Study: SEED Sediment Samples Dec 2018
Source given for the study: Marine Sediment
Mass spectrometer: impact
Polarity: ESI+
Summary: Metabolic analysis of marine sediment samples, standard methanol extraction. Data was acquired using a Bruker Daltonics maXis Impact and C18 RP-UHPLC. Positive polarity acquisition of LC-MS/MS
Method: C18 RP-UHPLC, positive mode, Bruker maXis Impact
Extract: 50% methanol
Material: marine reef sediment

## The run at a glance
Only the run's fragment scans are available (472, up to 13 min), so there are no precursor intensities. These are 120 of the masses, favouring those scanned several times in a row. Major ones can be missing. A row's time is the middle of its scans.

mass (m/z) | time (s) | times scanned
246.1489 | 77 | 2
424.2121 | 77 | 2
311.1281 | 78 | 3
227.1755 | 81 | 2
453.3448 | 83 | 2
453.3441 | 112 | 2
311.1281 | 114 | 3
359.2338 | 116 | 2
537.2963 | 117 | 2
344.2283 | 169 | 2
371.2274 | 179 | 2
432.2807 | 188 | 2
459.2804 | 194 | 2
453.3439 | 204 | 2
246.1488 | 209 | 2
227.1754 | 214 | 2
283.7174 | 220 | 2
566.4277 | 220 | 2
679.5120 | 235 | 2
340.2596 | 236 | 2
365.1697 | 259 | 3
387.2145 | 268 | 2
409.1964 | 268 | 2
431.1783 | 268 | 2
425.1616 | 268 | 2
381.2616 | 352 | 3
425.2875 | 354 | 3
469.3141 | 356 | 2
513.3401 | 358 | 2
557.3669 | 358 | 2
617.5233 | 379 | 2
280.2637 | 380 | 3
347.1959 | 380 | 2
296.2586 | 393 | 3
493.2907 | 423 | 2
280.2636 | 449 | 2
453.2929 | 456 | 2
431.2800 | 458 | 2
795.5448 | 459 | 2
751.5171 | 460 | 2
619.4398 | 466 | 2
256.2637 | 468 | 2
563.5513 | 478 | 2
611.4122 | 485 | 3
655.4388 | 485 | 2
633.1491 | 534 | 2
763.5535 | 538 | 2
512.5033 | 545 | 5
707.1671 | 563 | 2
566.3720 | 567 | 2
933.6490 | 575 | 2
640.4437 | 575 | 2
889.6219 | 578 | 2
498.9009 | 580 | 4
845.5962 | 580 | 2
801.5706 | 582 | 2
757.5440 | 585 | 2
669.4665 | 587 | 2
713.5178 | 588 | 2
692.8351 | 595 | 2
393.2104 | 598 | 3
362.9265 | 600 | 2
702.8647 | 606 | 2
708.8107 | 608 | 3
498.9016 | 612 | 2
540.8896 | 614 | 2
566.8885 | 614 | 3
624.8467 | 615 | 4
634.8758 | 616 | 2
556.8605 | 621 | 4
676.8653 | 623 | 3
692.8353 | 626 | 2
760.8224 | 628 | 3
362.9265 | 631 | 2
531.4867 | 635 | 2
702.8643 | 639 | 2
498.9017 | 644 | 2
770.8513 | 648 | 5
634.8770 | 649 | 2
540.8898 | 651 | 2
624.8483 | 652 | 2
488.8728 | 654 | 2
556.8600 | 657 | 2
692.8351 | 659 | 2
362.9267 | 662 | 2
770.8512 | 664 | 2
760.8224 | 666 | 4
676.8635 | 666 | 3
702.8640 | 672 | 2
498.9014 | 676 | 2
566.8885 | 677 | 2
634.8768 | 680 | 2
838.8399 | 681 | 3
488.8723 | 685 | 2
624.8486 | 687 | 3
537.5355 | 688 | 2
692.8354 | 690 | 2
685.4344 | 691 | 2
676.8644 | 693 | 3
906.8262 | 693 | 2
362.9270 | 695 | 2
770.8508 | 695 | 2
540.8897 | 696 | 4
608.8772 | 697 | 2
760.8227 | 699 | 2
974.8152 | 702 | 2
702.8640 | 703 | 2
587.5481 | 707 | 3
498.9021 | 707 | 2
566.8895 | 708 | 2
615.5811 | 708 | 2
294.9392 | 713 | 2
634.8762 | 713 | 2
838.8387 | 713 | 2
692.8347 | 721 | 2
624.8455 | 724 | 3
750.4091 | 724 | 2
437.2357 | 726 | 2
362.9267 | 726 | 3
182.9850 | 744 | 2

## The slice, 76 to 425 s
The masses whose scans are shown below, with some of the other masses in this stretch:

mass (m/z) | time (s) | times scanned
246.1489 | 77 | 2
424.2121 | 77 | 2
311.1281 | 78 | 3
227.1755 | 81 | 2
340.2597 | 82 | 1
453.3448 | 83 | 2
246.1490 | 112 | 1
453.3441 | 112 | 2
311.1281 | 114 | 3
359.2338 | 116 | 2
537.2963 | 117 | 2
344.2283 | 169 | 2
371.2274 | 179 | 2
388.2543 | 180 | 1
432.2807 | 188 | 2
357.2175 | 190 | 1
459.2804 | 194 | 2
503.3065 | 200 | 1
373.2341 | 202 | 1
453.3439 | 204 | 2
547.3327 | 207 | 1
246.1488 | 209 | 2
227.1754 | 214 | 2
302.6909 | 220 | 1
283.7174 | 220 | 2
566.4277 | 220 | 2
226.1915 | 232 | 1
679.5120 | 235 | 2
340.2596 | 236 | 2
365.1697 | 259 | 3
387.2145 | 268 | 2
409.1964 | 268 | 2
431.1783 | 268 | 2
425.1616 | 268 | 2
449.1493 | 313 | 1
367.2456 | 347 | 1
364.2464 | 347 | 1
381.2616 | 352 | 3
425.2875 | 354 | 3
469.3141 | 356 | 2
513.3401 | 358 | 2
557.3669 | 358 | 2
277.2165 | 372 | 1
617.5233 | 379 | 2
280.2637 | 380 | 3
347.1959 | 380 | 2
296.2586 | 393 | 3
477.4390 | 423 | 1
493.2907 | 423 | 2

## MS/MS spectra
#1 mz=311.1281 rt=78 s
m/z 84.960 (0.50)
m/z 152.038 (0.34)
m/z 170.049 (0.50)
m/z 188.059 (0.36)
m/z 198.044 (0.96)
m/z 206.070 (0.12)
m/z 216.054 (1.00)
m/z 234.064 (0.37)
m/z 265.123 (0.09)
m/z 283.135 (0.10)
Reads as calcium adduct ion (CaC13H23N2O4+). Estimated probability 0.59.

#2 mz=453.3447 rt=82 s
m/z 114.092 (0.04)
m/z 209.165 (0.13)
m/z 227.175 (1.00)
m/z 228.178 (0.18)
Ion formula probably C24H45N4O4+. Estimated probability 0.74.
Peak assignments:
  227.175 C12H23N2O2+
  209.165 C12H21N2O+
  114.092 C6H12NO+

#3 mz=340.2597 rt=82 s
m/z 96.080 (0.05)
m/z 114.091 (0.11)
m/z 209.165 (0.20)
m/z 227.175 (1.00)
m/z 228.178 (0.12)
Ion formula probably C18H34N3O3+. Estimated probability 0.66.
Peak assignments:
  227.175 C12H23N2O2+
  209.165 C12H21N2O+
  114.091 C6H12NO+
  96.080 C6H10N+
Possible structures for C18H33N3O3 [M+H]+ (probability):
  O=C1CCCCCNC(=O)CCCCCNC(=O)CCCCCN1 0.45
  other 0.55

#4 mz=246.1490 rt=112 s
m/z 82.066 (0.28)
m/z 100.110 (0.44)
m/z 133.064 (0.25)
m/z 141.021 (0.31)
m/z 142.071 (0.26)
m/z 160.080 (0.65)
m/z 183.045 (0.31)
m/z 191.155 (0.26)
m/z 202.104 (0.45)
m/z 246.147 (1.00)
Ion formula probably C15H20NO2+. This scan alone may not settle the call. Much of the strong signal is not assigned to this ion.

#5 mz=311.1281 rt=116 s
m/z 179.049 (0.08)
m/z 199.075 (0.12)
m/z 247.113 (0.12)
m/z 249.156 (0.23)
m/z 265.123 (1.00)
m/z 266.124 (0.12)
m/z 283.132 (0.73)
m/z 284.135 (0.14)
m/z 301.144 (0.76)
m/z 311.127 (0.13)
Ion formula probably C19H19O4+.

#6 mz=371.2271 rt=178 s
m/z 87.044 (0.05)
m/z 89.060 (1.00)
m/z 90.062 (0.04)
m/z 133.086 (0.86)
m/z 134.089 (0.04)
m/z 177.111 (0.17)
Best structure, with high confidence: Octaethylene glycol, OCCOCCOCCOCCOCCOCCOCCOCCO (C16H34O9, [M+H]+). Estimated probability 0.92. Likely class: Organooxygen compounds.
Peak assignments:
  177.111 C8H17O4+ (*CCOCCOCCOCCO)
  133.086 C6H13O3+ (*CCOCCOCCO)
  89.060 C4H9O2+ (*CCOCCO)
  87.044 C4H7O2+
Possible structures for C16H34O9 [M+H]+ (probability):
  Octaethylene glycol, OCCOCCOCCOCCOCCOCCOCCOCCO 0.92
  other 0.08

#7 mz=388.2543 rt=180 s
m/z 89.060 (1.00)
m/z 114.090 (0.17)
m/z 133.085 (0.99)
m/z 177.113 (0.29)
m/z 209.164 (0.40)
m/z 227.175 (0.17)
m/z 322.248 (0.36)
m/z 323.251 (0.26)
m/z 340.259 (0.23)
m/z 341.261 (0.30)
Appears at about the same time as scan 6, and together they fit one molecule, C16H34O9, as [M+H]+ there and [M+NH4]+ here. [M+NH4]+ of C16H34O9; best candidate, uncertain: Octaethylene glycol, OCCOCCOCCOCCOCCOCCOCCOCCO. Estimated probability 0.65. Likely class: Organooxygen compounds.
Peak assignments:
  177.113 C8H17O4+
  133.085 C6H13O3+
  89.060 C4H9O2+
Possible structures for C16H34O9 [M+NH4]+ (probability):
  Octaethylene glycol, OCCOCCOCCOCCOCCOCCOCCOCCO 0.65
  other 0.35

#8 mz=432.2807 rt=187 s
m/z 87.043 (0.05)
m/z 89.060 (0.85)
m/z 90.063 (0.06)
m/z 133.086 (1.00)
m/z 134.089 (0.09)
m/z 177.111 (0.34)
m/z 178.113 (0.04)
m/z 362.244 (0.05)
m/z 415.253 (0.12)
Likely Nonaethylene glycol, OCCOCCOCCOCCOCCOCCOCCOCCOCCO (C18H38O10, [M+NH4]+). Estimated probability 0.87.
Peak assignments:
  415.253 C18H39O10+ (loss of NH3)
  177.111 C8H17O4+ (*CCOCCOCCOCCO)
  133.086 C6H13O3+ (*CCOCCOCCO)
  89.060 C4H9O2+ (*CCOCCO)
  87.043 C4H7O2+
Possible structures for C18H38O10 [M+NH4]+ (probability):
  Nonaethylene glycol, OCCOCCOCCOCCOCCOCCOCCOCCOCCO 0.87
  other 0.13

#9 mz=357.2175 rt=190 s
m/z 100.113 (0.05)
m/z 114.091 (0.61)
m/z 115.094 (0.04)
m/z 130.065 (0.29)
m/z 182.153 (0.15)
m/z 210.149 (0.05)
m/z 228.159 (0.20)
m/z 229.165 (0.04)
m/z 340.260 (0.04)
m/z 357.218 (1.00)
Ion formula probably C21H29N2O3+. Estimated probability 0.51.
Peak assignments:
  357.218 precursor
  228.159 C12H22NO3+
  210.149 C12H20NO2+
  182.153 C11H20NO+
  130.065 C9H8N+
  114.091 C6H12NO+
  100.113 C6H14N+

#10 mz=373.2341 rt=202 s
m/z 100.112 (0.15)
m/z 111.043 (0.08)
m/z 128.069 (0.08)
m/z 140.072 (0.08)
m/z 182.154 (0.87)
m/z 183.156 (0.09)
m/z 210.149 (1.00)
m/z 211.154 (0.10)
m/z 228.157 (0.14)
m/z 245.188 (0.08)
Likely O=C(O)CCCCC(=O)NCCCCCCNC(=O)CCCCC(=O)O (C18H32N2O6, [M+H]+). This scan alone may not settle the call. Estimated probability 0.71.
Peak assignments:
  210.149 C12H20NO2+
  182.154 C11H20NO+
  128.069 C6H10NO2+
  111.043 C6H7O2+
  100.112 C6H14N+
Possible structures for C18H32N2O6 [M+H]+ (probability):
  O=C(O)CCCCC(=O)NCCCCCCNC(=O)CCCCC(=O)O 0.71
  other 0.29

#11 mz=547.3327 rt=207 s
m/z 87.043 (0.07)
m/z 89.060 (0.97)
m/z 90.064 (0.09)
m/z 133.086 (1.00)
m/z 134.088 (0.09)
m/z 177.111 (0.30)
Likely dodecaethylene glycol, OCCOCCOCCOCCOCCOCCOCCOCCOCCOCCOCCOCCO (C24H50O13, [M+H]+). Estimated probability 0.83.
Peak assignments:
  177.111 C8H17O4+ (*CCOCCOCCOCCO)
  133.086 C6H13O3+ (*CCOCCOCCO)
  89.060 C4H9O2+ (*CCOCCO)
  87.043 C4H7O2+
Possible structures for C24H50O13 [M+H]+ (probability):
  dodecaethylene glycol, OCCOCCOCCOCCOCCOCCOCCOCCOCCOCCOCCOCCO 0.83
  other 0.17

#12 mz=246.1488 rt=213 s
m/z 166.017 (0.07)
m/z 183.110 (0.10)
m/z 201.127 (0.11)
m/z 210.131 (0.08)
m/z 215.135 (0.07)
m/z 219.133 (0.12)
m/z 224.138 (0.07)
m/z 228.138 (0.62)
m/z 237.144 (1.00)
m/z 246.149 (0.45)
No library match. Formula: undetermined. Mass differences fit H2O to 228.138, CH3NO to 201.127.

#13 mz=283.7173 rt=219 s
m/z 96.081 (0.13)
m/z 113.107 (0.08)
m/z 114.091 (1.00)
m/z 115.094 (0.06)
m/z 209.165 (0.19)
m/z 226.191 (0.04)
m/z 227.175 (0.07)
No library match. Formula: undetermined.

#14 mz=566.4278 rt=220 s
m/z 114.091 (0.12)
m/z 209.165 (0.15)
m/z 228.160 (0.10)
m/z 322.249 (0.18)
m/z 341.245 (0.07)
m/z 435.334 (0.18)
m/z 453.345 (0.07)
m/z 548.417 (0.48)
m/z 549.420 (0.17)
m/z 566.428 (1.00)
Likely formula C30H55N5O5 ([M+H]+, ion C30H56N5O5+). Estimated probability 0.85.
Peak assignments:
  566.428 precursor
  548.417 C30H54N5O4+ (loss of H2O)
  322.249 C18H32N3O2+
  228.160 C12H22NO3+
  209.165 C12H21N2O+
  114.091 C6H12NO+
Possible structures for C30H55N5O5 [M+H]+ (probability):
  O=C1CCCCCNC(=O)CCCCCNC(=O)CCCCCNC(=O)CCCCCNC(=O)CCCCCN1 0.45
  other 0.55

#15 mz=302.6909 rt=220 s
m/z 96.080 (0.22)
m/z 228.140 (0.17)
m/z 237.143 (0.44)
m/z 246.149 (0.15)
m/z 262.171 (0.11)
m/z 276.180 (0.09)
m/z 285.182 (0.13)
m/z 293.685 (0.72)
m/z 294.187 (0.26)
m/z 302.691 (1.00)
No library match. Formula: undetermined. Fragments with one fitting formula: 96.080 C6H10N+.

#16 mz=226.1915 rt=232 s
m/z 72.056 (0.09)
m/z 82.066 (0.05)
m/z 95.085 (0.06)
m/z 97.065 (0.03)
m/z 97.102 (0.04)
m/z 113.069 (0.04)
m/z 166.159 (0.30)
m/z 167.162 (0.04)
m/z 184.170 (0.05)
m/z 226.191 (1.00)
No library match. Formula candidates: C12H24N3O+, score 0.17. Fragments with one fitting formula: 166.159 C11H20N+, 97.065 C6H9O+, 95.085 C7H11+, 72.056 C2H6N3+.

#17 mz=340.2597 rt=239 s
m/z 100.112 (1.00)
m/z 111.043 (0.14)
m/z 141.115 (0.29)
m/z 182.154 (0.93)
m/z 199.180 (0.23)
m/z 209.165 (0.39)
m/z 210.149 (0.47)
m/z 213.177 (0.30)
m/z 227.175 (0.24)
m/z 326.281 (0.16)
Ion formula probably C18H34N3O3+. Estimated probability 0.61.
Peak assignments:
  227.175 C12H23N2O2+
  210.149 C12H20NO2+
  209.165 C12H21N2O+
  199.180 C11H23N2O+
  182.154 C11H20NO+
  111.043 C6H7O2+
  100.112 C6H14N+
Possible structures for C18H33N3O3 [M+H]+ (probability):
  O=C1CCCCCNC(=O)CCCCC(=O)NCCCCCCN1 (in silico) 0.23
  other 0.77

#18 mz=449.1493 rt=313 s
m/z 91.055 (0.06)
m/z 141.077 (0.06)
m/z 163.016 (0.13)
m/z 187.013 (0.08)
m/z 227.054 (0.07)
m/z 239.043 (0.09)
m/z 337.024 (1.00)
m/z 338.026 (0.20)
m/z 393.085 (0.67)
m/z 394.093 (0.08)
Ion formula probably C19H31O8P2+. This scan alone may not settle the call. Estimated probability 0.71.
Peak assignments:
  393.085 C15H23O8P2+ (loss of C4H8)
  337.024 C11H15O8P2+
  239.043 C4H17O7P2+
  163.016 C5H8O4P+
  91.055 C7H7+
Possible structures for C19H30O8P2 [M+H]+ (probability):
  CC(C)(C)c1ccc(OP2(=O)OCC3(COP(=O)(O)OC3)CO2)c(C(C)(C)C)c1 0.32
  other 0.68

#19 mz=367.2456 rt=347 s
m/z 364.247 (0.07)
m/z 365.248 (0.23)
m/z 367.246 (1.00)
The ion is C19H36NaO5+. This ion alone may not settle the call.

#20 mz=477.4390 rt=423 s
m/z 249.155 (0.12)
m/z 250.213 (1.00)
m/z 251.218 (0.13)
Likely formula C14H29NO ([2M+Na]+, ion C28H58N2NaO2+). This ion alone may not settle the call. Estimated probability 0.93.
Peak assignments:
  250.213 C14H29NNaO+

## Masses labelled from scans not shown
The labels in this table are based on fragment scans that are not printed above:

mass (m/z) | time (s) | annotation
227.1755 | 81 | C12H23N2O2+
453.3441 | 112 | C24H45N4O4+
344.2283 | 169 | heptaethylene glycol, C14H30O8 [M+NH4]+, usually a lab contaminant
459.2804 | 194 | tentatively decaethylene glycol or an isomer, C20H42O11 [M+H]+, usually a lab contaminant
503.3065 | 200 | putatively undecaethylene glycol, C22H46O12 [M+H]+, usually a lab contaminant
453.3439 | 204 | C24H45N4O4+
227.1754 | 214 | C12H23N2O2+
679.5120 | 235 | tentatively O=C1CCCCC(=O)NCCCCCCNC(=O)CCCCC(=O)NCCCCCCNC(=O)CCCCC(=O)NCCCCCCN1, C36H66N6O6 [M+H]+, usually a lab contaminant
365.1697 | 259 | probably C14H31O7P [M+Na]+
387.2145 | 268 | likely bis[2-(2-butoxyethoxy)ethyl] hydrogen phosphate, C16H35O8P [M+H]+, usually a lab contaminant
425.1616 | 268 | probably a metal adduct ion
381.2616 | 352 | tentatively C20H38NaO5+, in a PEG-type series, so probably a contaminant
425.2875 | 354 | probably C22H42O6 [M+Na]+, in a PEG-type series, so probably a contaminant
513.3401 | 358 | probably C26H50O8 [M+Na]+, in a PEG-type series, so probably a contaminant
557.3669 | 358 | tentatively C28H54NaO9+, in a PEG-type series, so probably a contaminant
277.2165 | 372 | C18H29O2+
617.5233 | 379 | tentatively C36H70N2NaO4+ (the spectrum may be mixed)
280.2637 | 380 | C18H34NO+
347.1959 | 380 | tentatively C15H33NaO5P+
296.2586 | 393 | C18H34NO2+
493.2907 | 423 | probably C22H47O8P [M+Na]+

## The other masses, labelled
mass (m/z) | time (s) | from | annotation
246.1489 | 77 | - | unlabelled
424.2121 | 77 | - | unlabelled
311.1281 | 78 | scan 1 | probably a calcium adduct ion
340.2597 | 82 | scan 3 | tentatively C18H34N3O3+
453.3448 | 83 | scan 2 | tentatively C24H45N4O4+
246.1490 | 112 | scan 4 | tentatively C15H20NO2+ (the spectrum may be mixed)
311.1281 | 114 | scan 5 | tentatively C19H19O4+
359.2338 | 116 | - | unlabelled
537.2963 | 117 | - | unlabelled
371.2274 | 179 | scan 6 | Octaethylene glycol, C16H34O9 [M+H]+, usually a lab contaminant
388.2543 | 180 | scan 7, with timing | probably [M+NH4]+ of the molecule that gives 371.2274 (Octaethylene glycol), usually a lab contaminant
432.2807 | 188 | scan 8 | likely Nonaethylene glycol, C18H38O10 [M+NH4]+, usually a lab contaminant
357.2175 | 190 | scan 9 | tentatively C21H29N2O3+
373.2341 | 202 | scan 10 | likely O=C(O)CCCCC(=O)NCCCCCCNC(=O)CCCCC(=O)O, C18H32N2O6 [M+H]+, usually a lab contaminant
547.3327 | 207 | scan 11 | likely dodecaethylene glycol, C24H50O13 [M+H]+, usually a lab contaminant
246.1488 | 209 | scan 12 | unlabelled
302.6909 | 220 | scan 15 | unlabelled
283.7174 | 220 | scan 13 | unlabelled
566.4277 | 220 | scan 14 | probably C30H55N5O5 [M+H]+
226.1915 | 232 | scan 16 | unlabelled
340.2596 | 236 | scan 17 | tentatively C18H34N3O3+
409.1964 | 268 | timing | probably [M+Na]+ of the molecule that gives 387.2145 (C16H35O8P), usually a lab contaminant
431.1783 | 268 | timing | probably [M+2Na-H]+ of the molecule that gives 387.2145 (C16H35O8P), usually a lab contaminant
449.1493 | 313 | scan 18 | tentatively C19H31O8P2+
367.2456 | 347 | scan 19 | probably C19H36NaO5+
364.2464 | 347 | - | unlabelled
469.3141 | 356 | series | likely a PEG-type polymer or detergent, in a series 44.026 Da apart in neutral mass
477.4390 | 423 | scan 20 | probably C14H29NO [2M+Na]+

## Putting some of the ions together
- At 179 s, 2 masses probably come from one molecule, Octaethylene glycol (C16H34O9), usually a lab contaminant: 371.2274 [M+H]+ and 388.2543 [M+NH4]+.
- At 268 s, 3 masses probably come from one molecule, likely bis[2-(2-butoxyethoxy)ethyl] hydrogen phosphate (C16H35O8P), usually a lab contaminant: 387.2145 [M+H]+, 409.1964 [M+Na]+ and 431.1783 [M+2Na-H]+.